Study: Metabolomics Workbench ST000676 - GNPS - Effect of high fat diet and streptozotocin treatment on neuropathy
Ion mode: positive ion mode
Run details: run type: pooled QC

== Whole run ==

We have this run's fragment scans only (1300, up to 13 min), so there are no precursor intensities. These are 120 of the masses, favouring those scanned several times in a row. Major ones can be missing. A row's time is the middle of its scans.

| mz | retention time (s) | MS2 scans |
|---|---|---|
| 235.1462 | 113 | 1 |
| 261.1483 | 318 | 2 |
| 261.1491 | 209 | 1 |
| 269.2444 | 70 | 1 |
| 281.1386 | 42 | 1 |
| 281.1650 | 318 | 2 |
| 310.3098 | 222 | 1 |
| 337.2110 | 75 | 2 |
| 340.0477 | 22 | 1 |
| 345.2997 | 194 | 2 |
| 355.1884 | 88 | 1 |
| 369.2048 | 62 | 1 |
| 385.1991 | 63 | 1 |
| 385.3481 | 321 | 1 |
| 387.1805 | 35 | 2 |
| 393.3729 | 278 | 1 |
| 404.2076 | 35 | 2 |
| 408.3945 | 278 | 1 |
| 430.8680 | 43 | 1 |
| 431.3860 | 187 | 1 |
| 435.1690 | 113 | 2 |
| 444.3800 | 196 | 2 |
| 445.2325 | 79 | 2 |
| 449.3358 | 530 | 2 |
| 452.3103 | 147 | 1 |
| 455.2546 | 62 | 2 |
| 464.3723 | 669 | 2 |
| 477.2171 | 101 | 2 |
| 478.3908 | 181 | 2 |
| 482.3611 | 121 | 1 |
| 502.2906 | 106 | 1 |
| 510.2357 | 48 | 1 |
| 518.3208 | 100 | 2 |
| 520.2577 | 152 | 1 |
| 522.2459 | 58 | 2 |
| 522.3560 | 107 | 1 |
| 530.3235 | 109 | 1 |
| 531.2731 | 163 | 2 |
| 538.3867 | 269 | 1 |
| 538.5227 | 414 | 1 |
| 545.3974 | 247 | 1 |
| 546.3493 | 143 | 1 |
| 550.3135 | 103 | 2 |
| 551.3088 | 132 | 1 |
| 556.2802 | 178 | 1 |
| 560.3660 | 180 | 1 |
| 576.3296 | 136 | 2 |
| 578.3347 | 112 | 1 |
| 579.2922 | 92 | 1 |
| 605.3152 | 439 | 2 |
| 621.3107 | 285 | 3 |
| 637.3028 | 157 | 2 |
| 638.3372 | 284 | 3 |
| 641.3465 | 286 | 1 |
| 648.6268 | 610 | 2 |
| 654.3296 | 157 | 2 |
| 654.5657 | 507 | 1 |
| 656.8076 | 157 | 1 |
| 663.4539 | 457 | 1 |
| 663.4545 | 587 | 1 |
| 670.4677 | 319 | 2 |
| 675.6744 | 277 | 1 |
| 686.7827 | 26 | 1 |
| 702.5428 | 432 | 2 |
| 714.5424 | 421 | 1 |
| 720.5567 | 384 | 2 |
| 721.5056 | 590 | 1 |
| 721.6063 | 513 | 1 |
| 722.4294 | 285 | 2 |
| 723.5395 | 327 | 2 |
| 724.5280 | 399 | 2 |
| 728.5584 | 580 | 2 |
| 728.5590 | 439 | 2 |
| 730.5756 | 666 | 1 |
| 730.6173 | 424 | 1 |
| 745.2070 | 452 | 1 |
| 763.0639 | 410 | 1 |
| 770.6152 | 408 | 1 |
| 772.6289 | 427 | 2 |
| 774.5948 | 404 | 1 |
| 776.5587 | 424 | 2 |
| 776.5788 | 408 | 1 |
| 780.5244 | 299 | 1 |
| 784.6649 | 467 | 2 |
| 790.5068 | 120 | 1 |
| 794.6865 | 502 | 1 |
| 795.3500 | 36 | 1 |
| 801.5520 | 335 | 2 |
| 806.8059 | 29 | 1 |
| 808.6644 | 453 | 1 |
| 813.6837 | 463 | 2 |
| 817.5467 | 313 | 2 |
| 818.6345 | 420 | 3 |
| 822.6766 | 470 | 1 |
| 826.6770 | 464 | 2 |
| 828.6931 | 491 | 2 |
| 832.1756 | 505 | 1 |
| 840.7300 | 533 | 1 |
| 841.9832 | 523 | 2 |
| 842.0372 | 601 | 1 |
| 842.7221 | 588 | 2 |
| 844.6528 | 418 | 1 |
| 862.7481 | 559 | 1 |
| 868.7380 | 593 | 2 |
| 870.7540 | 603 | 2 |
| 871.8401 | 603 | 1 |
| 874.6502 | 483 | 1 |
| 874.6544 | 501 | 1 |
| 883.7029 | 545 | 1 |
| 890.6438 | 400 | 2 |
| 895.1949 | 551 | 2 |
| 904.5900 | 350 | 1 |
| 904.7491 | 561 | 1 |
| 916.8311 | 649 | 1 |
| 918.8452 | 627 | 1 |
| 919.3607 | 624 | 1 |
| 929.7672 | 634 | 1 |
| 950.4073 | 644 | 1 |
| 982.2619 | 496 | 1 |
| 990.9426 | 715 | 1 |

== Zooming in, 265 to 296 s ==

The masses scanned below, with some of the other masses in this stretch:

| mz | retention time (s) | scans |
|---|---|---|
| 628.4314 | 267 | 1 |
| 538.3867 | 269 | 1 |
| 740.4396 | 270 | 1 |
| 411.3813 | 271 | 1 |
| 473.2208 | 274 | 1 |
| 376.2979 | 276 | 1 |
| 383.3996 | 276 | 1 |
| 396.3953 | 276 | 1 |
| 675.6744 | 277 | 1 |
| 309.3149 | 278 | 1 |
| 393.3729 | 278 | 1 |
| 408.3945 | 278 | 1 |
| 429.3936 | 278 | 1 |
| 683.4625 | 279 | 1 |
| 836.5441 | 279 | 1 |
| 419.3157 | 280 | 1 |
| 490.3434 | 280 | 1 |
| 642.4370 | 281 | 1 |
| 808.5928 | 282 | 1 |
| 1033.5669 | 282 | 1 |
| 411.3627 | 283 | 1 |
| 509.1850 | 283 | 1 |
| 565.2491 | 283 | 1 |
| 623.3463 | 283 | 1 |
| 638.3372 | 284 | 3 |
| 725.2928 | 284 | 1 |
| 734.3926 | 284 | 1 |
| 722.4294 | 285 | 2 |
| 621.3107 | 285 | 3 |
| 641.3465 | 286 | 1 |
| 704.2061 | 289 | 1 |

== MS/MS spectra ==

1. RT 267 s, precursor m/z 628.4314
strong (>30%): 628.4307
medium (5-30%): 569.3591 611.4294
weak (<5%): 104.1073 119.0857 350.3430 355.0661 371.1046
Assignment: Probably LPC 24:1, C32H64NO7P, as [M+Na]+.
Assigned peaks:
- 628.4307 C32H64NNaO7P+ precursor
- 569.3591 C29H55NaO7P+ loss of C3H9N
- 350.3430 C23H44NO+
- 119.0857 C9H11+
- 104.1073 C5H14NO+

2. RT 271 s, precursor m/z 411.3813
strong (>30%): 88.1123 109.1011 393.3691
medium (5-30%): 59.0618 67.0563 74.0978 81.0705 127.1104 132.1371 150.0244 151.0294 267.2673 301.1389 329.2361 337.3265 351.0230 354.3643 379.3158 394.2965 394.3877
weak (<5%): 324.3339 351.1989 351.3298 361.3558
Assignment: Ion formula probably C26H51O3+. This scan alone may not settle the call.

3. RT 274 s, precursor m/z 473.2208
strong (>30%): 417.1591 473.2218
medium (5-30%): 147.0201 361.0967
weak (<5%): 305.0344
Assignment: Ranked ion formulas (unconfirmed): C23H39O6P2+, score 0.27. Losses from the precursor: C4H8 to 417.1591.

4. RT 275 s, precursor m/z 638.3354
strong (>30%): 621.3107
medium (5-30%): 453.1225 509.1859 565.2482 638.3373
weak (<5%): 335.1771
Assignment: Ion formula probably C33H54NO7P2+.
Candidates for C33H50O7P2 [M+NH4]+, with the chance of each:
- CC(C)(C)c1ccc(OP2OCC3(CO2)COP(=O)(Oc2ccc(C(C)(C)C)cc2C(C)(C)C)OC3)c(C(C)(C)C)c1: 0.39
- other: 0.61
Assigned peaks:
- 638.3373 C33H54NO7P2+ precursor
- 621.3107 C33H51O7P2+ loss of NH3
- 565.2482 C29H43O7P2+ loss of C4H11N
- 509.1859 C25H35O7P2+
- 453.1225 C21H27O7P2+

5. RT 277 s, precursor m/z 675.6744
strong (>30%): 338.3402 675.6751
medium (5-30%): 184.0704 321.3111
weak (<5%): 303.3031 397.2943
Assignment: Ion formula probably C44H87N2O2+. This scan alone may not settle the call.
Assigned peaks:
- 675.6751 C44H87N2O2+ precursor
- 338.3402 C22H44NO+
- 303.3031 C22H39+

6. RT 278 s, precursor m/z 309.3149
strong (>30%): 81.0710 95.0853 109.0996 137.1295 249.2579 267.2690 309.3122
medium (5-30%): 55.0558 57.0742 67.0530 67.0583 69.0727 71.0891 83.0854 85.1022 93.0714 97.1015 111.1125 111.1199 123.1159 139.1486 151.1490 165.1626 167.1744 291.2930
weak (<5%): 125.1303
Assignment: Losses from the precursor: C3H6 to 267.2690. Fragments with one fitting formula: 139.1486 C10H19+, 123.1159 C9H15+, 97.1015 C7H13+, 95.0853 C7H11+, 83.0854 C6H11+.

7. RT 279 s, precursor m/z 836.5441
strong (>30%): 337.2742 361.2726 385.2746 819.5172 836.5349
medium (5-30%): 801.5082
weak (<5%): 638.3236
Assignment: Losses from the precursor: NH3 to 819.5172, H2O + NH3 to 801.5082.

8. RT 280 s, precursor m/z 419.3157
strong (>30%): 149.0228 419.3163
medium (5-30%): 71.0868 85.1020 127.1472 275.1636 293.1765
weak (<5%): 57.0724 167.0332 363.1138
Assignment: Likely Diisononyl phthalate, CC(C)CCCCCCOC(=O)c1ccccc1C(=O)OCCCCCCC(C)C or a close isomer (C26H42O4, [M+H]+). Class: Benzene and substituted derivatives.
Assigned peaks:
- 419.3163 C26H43O4+ precursor
- 275.1636 C17H23O3+
- 167.0332 C8H7O4+
- 149.0228 C8H5O3+
- 127.1472 C9H19+
- 85.1020 C6H13+

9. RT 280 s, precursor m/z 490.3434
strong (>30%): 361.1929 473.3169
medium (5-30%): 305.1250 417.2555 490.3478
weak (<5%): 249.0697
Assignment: Ion formula probably C29H49NO3P+.
Assigned peaks:
- 490.3478 C29H49NO3P+ precursor
- 473.3169 C29H46O3P+ loss of NH3
- 417.2555 C25H38O3P+ loss of C4H11N
- 361.1929 C21H30O3P+

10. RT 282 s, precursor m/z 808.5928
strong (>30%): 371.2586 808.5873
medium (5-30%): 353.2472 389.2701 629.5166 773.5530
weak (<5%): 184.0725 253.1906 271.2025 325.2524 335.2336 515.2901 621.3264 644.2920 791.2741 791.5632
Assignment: Ion formula probably C46H82NO10+.
Assigned peaks:
- 808.5873 C46H82NO10+ precursor
- 791.5632 C46H79O10+ loss of NH3
- 773.5530 C46H77O9+ loss of H2O + NH3
- 371.2586 C24H35O3+
- 353.2472 C24H33O2+
- 325.2524 C23H33O+

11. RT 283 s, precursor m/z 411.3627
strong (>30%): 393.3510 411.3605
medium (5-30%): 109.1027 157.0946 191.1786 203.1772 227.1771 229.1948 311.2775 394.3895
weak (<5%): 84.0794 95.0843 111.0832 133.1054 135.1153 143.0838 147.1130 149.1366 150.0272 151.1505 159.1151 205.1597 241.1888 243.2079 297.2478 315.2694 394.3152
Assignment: Composition C29H47O+; not identified further.
Candidates, with the chance of each:
- CC1(C)CCC2=C(C1)C1=CCC3C4(C)CCC(O)C(C)(C)C4CCC3(C)C1(C)CC2 as [M+H]+: 0.15
- 4alpha-methyl-5alpha-ergosta-8,14,24(28)-trien-3beta-ol, C=C(CCC(C)C1CC=C2C3=C(CCC21C)C1(C)CCC(O)C(C)C1CC3)C(C)C as [M+H]+: 0.08
- CC(CC=CC(C)(C)O)C1CCC2(C)C3=C(CCC12C)C1(C)CCC(O)C(C)C1CC3 as [M+H-H2O]+: 0.03
- other: 0.74
Assigned peaks:
- 411.3605 C29H47O+ precursor
- 393.3510 C29H45+ loss of H2O
- 315.2694 C22H35O+ loss of C7H12
- 229.1948 C17H25+
- 191.1786 C14H23+

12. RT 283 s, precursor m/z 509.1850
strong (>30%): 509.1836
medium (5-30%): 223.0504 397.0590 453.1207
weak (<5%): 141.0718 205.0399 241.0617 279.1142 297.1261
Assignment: Reads as metal adduct ion.

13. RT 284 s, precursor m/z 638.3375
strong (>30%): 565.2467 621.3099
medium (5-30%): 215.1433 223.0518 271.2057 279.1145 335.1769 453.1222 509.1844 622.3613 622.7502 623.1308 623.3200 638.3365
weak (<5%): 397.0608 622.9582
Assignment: Ion formula probably C33H54NO7P2+.
Candidates for C33H50O7P2 [M+NH4]+, with the chance of each:
- CC(C)(C)c1ccc(OP2OCC3(CO2)COP(=O)(Oc2ccc(C(C)(C)C)cc2C(C)(C)C)OC3)c(C(C)(C)C)c1: 0.39
- other: 0.61
Assigned peaks:
- 638.3365 C33H54NO7P2+ precursor
- 621.3099 C33H51O7P2+ loss of NH3
- 565.2467 C29H43O7P2+ loss of C4H11N
- 509.1844 C25H35O7P2+
- 453.1222 C21H27O7P2+
- 397.0608 C17H19O7P2+
- 279.1145 C15H20O3P+
- 271.2057 C19H27O+
- 223.0518 C11H12O3P+
- 215.1433 C15H19O+

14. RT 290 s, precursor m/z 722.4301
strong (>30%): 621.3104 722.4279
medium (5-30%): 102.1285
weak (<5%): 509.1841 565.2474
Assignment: Ranked ion formulas (unconfirmed): C35H64NO14+, score 0.22. Fragments with one fitting formula: 102.1285 C6H16N+.

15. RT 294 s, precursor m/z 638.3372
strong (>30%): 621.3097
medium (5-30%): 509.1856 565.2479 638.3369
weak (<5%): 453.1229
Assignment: Ion formula probably C33H54NO7P2+.
Candidates for C33H50O7P2 [M+NH4]+, with the chance of each:
- CC(C)(C)c1ccc(OP2OCC3(CO2)COP(=O)(Oc2ccc(C(C)(C)C)cc2C(C)(C)C)OC3)c(C(C)(C)C)c1: 0.39
- other: 0.61
Assigned peaks:
- 638.3369 C33H54NO7P2+ precursor
- 621.3097 C33H51O7P2+ loss of NH3
- 565.2479 C29H43O7P2+ loss of C4H11N
- 509.1856 C25H35O7P2+
- 453.1229 C21H27O7P2+

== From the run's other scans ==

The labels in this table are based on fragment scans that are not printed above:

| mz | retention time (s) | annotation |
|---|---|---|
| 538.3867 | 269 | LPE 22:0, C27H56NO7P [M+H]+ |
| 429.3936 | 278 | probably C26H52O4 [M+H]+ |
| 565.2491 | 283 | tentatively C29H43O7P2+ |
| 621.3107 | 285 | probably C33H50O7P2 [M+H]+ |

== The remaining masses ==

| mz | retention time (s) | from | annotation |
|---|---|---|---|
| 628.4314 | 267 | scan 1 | likely LPC 24:1, C32H64NO7P [M+Na]+ |
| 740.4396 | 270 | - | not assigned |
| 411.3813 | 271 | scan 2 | tentatively C26H51O3+ |
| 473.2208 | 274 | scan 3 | not assigned |
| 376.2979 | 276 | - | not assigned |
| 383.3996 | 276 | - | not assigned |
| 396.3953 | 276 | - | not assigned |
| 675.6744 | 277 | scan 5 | tentatively C44H87N2O2+ |
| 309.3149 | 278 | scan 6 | not assigned |
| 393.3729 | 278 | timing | probably [M+H-2H2O]+ of the molecule that gives 429.3936 (C26H52O4) |
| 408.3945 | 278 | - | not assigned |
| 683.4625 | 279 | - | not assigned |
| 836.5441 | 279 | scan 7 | not assigned |
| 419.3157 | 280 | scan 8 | likely Diisononyl phthalate or an isomer, C26H42O4 [M+H]+, usually a lab contaminant |
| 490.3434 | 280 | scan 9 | tentatively C29H49NO3P+ |
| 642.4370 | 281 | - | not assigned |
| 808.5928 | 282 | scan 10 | tentatively C46H82NO10+ |
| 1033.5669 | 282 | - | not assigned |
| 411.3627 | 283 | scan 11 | C29H47O+ |
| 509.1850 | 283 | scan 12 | probably a metal adduct ion |
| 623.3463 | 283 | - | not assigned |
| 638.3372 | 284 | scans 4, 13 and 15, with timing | probably [M+NH4]+ of the molecule that gives 621.3107 (C33H50O7P2) |
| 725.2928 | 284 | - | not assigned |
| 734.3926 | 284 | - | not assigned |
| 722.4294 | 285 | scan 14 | not assigned |
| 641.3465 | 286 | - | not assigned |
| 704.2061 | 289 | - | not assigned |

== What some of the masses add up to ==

- At 278 s, 2 masses probably come from one molecule, C26H52O4: 429.3936 [M+H]+ and 393.3729 [M+H-2H2O]+.
- At 285 s, 2 masses probably come from one molecule, C33H50O7P2: 621.3107 [M+H]+ and 638.3372 [M+NH4]+.